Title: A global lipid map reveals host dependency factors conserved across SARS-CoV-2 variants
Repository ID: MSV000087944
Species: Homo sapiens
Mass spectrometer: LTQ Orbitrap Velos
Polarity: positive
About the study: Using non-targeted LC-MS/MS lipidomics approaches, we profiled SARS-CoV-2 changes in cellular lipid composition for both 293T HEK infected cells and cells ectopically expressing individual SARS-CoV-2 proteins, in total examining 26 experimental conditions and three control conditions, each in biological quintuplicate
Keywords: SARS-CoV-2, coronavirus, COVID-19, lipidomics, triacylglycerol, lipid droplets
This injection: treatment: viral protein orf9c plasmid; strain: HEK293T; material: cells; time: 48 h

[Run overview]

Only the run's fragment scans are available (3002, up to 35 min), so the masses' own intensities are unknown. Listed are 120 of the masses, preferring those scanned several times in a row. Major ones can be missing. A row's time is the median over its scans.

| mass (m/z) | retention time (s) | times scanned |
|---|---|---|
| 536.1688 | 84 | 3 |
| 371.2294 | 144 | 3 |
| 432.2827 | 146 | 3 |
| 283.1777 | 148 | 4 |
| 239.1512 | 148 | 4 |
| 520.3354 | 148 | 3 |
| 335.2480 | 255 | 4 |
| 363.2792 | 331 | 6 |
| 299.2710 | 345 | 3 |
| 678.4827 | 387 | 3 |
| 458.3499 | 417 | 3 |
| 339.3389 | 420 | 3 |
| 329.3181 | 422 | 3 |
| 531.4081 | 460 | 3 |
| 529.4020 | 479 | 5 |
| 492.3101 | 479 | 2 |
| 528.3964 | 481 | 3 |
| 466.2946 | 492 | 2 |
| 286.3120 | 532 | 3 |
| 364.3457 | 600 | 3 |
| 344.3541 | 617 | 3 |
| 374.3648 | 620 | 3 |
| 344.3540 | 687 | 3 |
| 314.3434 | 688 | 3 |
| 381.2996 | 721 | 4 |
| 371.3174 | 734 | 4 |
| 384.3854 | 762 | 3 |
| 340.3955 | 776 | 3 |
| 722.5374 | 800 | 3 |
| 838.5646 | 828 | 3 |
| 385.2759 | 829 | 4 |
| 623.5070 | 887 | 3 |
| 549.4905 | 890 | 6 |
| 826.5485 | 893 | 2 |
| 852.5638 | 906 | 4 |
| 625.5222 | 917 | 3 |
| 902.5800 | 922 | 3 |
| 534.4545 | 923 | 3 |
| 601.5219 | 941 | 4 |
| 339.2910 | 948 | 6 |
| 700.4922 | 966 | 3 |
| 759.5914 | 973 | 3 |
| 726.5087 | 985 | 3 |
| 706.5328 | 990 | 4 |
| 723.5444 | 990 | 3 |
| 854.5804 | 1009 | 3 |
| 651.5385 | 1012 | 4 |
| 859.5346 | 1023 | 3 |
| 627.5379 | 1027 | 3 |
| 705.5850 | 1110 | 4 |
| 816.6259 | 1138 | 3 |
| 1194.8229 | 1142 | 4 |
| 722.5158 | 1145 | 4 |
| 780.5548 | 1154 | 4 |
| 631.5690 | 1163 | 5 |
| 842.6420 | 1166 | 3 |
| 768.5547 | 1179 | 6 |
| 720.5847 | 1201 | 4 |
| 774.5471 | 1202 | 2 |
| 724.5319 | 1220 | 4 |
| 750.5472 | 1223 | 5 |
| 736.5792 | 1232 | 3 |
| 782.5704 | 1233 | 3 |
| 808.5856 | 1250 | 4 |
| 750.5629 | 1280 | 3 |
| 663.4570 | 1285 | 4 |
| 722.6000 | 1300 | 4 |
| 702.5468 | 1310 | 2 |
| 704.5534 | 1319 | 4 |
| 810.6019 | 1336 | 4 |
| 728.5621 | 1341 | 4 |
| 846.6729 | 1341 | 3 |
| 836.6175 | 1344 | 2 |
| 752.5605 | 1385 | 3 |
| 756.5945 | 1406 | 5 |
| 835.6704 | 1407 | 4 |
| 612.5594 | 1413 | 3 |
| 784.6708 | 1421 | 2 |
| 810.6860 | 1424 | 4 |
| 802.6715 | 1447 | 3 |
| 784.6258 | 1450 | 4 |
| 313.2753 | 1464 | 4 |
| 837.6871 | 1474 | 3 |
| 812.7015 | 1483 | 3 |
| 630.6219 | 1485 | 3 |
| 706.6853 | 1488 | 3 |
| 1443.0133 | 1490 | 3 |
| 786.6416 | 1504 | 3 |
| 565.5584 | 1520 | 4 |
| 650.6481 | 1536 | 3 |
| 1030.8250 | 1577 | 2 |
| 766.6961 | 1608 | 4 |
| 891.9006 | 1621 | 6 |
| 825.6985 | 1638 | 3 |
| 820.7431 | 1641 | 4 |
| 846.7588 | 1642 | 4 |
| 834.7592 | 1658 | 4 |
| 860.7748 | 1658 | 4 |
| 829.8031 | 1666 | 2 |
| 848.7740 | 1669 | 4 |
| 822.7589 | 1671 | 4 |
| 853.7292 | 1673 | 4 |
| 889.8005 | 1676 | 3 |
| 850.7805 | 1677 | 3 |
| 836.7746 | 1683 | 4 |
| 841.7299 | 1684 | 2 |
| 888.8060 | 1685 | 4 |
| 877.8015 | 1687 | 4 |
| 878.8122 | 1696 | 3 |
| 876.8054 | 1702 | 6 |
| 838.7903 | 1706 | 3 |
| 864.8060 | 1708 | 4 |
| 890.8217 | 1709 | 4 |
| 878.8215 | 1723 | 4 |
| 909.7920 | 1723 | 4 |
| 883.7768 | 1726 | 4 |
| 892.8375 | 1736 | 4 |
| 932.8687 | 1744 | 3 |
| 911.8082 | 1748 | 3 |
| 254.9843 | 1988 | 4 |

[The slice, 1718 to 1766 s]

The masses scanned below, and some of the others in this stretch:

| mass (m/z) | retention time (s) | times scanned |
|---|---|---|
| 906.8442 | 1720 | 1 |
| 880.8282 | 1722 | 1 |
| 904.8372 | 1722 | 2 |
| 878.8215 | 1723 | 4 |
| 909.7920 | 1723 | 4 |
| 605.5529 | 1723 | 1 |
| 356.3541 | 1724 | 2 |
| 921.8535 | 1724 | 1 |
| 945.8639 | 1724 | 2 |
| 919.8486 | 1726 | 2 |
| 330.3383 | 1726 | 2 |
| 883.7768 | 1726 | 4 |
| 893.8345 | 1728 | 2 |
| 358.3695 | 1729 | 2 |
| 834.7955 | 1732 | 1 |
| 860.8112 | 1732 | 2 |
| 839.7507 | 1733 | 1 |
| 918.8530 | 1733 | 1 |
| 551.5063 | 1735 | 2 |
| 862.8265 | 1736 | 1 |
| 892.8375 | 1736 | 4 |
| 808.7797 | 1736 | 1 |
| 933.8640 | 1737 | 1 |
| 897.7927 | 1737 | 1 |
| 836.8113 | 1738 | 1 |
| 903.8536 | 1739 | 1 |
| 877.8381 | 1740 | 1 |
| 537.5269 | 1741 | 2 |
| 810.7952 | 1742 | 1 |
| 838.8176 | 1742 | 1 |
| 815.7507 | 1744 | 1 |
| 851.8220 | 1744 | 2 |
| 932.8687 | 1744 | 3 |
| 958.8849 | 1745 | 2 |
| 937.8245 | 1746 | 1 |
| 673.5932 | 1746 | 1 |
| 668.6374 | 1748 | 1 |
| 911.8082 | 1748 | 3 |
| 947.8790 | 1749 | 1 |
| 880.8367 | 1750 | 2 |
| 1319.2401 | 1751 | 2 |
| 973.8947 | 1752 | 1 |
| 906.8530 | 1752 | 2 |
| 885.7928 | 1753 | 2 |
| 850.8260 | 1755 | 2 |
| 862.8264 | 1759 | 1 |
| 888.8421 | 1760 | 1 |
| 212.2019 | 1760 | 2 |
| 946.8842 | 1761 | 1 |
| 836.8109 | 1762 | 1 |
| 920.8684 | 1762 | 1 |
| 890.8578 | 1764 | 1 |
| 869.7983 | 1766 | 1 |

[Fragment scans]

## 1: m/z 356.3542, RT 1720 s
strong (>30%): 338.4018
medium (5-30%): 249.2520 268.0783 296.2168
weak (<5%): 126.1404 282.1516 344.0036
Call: Composition C22H46NO2+; not identified further. Much of the strong signal is not assigned to this ion.

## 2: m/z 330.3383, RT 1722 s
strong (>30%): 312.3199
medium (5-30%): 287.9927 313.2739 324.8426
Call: Ion formula probably C20H44NO2+. Much of the strong signal is not assigned to this ion.

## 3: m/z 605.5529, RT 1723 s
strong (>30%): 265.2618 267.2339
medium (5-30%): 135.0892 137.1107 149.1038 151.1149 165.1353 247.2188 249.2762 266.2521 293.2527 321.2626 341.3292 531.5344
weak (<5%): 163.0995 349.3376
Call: Composition C39H73O4+; not identified further. A better scan would help confirm this. Much of the strong signal is not assigned to this ion.

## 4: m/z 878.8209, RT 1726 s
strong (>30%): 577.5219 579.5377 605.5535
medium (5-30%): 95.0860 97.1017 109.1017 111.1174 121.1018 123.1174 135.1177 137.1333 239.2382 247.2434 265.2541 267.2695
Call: [M+NH4]+ of TG 52:1, C55H104O6 (rule-based lipid annotation).
Peak formulas, by exact mass:
  605.5535 = C39H73O4+
  579.5377 = C37H71O4+
  577.5219 = C37H69O4+
  267.2695 = C18H35O+
  265.2541 = C18H33O+
  247.2434 = C18H31+
  239.2382 = C16H31O+
  137.1333 = C10H17+
  135.1177 = C10H15+
  123.1174 = C9H15+
  121.1018 = C9H13+
  111.1174 = C8H15+
  109.1017 = C8H13+
  97.1017 = C7H13+
  95.0860 = C7H11+

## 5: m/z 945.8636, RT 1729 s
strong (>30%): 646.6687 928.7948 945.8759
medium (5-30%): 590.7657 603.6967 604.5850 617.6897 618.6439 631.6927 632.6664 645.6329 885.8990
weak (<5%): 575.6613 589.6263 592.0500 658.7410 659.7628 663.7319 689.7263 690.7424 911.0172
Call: Ion formula probably C59H113N2O6+. Another ion of the same compound would help confirm this.

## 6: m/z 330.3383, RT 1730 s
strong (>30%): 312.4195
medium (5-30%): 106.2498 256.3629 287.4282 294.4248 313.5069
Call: Ion formula probably C20H44NO2+. A better scan would help confirm this. Much of the strong signal is not assigned to this ion.

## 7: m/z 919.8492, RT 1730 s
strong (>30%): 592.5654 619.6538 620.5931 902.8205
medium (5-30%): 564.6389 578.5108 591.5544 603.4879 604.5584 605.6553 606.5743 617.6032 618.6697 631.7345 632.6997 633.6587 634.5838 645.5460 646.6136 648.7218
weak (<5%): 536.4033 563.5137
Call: Ion formula probably C57H111N2O6+. Another ion of the same compound would help confirm this.

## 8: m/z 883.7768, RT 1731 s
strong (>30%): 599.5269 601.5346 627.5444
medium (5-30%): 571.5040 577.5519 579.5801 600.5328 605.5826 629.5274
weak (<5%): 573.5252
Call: Appears at about the same time as scan 4, and the two masses fit one molecule, C55H104O6, as [M+NH4]+ there and [M+Na]+ here. The ion is then C55H104NaO6+.

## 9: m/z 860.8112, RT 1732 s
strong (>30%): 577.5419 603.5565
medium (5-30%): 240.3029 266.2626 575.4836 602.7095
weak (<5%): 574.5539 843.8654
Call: Ion formula probably C55H106NO5+. A better scan would help confirm this.

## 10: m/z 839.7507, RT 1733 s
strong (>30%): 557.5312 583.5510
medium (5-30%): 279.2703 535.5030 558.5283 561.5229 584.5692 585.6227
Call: Composition C53H100NaO5+; not identified further. Another ion of the same compound would help confirm this.

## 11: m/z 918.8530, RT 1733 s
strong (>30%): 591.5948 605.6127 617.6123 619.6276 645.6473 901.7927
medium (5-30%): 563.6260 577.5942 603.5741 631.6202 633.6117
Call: Ion formula probably C58H112NO6+.

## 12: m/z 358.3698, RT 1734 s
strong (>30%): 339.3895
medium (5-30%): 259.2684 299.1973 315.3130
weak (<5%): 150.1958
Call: Composition C22H48NO2+; not identified further.

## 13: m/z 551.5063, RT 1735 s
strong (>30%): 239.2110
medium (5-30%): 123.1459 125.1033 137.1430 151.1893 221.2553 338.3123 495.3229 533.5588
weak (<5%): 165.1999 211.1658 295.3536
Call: Composition C35H67O4+; not identified further. A better scan would help confirm this.

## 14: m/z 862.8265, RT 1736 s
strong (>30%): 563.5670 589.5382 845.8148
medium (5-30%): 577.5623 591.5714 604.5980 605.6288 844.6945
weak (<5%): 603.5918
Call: Ion formula probably C55H108NO5+. A better scan would help confirm this.

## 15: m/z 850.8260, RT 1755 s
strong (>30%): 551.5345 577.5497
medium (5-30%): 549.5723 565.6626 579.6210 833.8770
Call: Ion formula probably C54H108NO5+. A better scan would help confirm this.

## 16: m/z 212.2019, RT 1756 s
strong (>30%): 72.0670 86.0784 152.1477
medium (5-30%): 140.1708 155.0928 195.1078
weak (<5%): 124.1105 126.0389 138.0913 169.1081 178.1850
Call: Ion formula probably C13H26NO+. A better scan would help confirm this. Much of the strong signal is not assigned to this ion.

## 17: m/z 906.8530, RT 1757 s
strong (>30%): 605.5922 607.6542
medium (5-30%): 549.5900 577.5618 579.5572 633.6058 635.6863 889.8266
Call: C57H112NO6+; most likely C57H108O6 as [M+NH4]+. No structure assigned.

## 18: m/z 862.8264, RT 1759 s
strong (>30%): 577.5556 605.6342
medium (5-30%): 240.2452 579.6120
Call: Ion formula probably C55H108NO5+. A better scan would help confirm this.

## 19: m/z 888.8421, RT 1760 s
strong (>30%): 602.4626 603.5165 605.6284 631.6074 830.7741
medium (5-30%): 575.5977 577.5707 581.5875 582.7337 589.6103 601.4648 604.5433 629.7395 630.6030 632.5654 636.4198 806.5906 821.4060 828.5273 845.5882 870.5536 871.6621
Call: Ion formula probably C57H110NO5+.

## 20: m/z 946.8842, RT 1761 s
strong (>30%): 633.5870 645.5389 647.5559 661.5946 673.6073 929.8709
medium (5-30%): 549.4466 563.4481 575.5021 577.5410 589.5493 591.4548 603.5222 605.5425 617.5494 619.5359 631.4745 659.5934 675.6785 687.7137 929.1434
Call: Ion formula probably C60H116NO6+.

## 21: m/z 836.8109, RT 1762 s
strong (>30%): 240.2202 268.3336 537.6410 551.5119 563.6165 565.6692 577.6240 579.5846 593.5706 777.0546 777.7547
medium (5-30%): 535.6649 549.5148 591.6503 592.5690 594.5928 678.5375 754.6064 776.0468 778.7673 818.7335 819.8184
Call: Ion formula probably C53H106NO5+.

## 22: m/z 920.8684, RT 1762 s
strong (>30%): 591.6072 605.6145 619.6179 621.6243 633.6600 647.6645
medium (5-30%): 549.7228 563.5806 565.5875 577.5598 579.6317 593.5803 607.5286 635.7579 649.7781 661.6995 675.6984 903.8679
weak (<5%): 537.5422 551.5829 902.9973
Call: Ion formula probably C58H114NO6+.

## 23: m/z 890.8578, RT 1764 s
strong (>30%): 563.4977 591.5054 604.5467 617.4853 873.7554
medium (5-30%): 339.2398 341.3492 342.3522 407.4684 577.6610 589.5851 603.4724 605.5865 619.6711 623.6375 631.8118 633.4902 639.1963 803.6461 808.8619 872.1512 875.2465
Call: Ion formula probably C57H112NO5+. Much of the strong signal is not assigned to this ion.

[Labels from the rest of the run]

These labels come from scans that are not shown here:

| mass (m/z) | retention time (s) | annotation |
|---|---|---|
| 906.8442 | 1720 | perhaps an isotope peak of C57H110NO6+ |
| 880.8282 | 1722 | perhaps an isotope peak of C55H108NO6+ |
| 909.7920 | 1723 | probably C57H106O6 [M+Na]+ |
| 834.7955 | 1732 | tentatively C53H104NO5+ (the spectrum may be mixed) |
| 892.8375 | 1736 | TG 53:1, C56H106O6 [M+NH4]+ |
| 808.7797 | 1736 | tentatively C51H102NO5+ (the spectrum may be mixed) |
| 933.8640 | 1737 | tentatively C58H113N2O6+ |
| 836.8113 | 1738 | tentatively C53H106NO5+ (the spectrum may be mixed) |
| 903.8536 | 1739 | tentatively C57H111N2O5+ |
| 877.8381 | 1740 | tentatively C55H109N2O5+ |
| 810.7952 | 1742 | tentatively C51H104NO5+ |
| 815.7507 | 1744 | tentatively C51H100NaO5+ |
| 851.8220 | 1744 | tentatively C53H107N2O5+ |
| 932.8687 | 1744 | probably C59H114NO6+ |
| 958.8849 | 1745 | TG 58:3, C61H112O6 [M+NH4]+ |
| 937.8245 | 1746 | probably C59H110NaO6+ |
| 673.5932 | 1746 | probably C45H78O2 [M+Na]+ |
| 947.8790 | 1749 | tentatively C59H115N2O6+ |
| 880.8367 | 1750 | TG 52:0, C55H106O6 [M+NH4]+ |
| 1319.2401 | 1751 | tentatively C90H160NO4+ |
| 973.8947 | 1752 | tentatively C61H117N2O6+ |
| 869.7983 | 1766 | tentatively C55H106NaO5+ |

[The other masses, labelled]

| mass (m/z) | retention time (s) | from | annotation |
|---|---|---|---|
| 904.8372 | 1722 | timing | probably [M+NH4]+ of the molecule that gives 909.7920 (C57H106O6) |
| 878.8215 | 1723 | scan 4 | TG 52:1, C55H104O6 [M+NH4]+ |
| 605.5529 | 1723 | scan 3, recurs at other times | probably C39H73O4+ (the spectrum may be mixed) (perhaps background, or a peak's tail) |
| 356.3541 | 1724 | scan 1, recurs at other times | probably C22H46NO2+ (the spectrum may be mixed) (perhaps background, or a peak's tail) |
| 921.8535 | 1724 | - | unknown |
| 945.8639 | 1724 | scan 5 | tentatively C59H113N2O6+ |
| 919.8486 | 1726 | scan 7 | tentatively C57H111N2O6+ |
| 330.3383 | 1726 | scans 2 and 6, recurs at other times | tentatively C20H44NO2+ (the spectrum may be mixed) (perhaps background, or a peak's tail) |
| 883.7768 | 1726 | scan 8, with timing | probably [M+Na]+ of the molecule that gives 878.8215 (TG 52:1) |
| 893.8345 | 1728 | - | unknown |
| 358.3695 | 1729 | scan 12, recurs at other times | probably C22H48NO2+ (perhaps background, or a peak's tail) |
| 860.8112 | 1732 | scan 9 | tentatively C55H106NO5+ |
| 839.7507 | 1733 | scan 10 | probably C53H100NaO5+ |
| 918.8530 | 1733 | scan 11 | tentatively C58H112NO6+ |
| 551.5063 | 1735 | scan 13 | probably C35H67O4+ |
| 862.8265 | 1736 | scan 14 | tentatively C55H108NO5+ |
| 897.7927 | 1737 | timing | probably [M+Na]+ of the molecule that gives 892.8375 (TG 53:1) |
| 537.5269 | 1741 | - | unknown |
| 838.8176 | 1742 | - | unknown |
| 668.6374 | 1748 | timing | probably [M+NH4]+ of the molecule that gives 673.5932 (C45H78O2) |
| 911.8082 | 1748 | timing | probably [M+Na]+ of the molecule that gives 906.8530 (C57H108O6) |
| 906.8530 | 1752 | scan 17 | probably C57H108O6 [M+NH4]+ |
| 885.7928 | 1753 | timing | probably [M+Na]+ of the molecule that gives 880.8367 (TG 52:0) |
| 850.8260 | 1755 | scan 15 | tentatively C54H108NO5+ |
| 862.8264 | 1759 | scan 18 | tentatively C55H108NO5+ |
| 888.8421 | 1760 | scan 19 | tentatively C57H110NO5+ |
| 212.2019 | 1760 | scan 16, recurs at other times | tentatively C13H26NO+ (the spectrum may be mixed) (perhaps background, or a peak's tail) |
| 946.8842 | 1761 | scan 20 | tentatively C60H116NO6+ |
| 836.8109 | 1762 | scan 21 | tentatively C53H106NO5+ |
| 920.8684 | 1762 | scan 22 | tentatively C58H114NO6+ |
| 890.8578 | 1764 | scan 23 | tentatively C57H112NO5+ (the spectrum may be mixed) |

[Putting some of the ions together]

- At 1723 s, 2 masses probably come from one molecule, TG 52:1 (C55H104O6): 878.8215 [M+NH4]+ and 883.7768 [M+Na]+.
- At 1723 s, 2 masses probably come from one molecule, C57H106O6: 909.7920 [M+Na]+ and 904.8372 [M+NH4]+.
- At 1736 s, 2 masses probably come from one molecule, TG 53:1 (C56H106O6): 892.8375 [M+NH4]+ and 897.7927 [M+Na]+.
- At 1746 s, 2 masses probably come from one molecule, C45H78O2: 673.5932 [M+Na]+ and 668.6374 [M+NH4]+.
- At 1750 s, 2 masses probably come from one molecule, TG 52:0 (C55H106O6): 880.8367 [M+NH4]+ and 885.7928 [M+Na]+.
- At 1752 s, 2 masses probably come from one molecule, C57H108O6: 906.8530 [M+NH4]+ and 911.8082 [M+Na]+.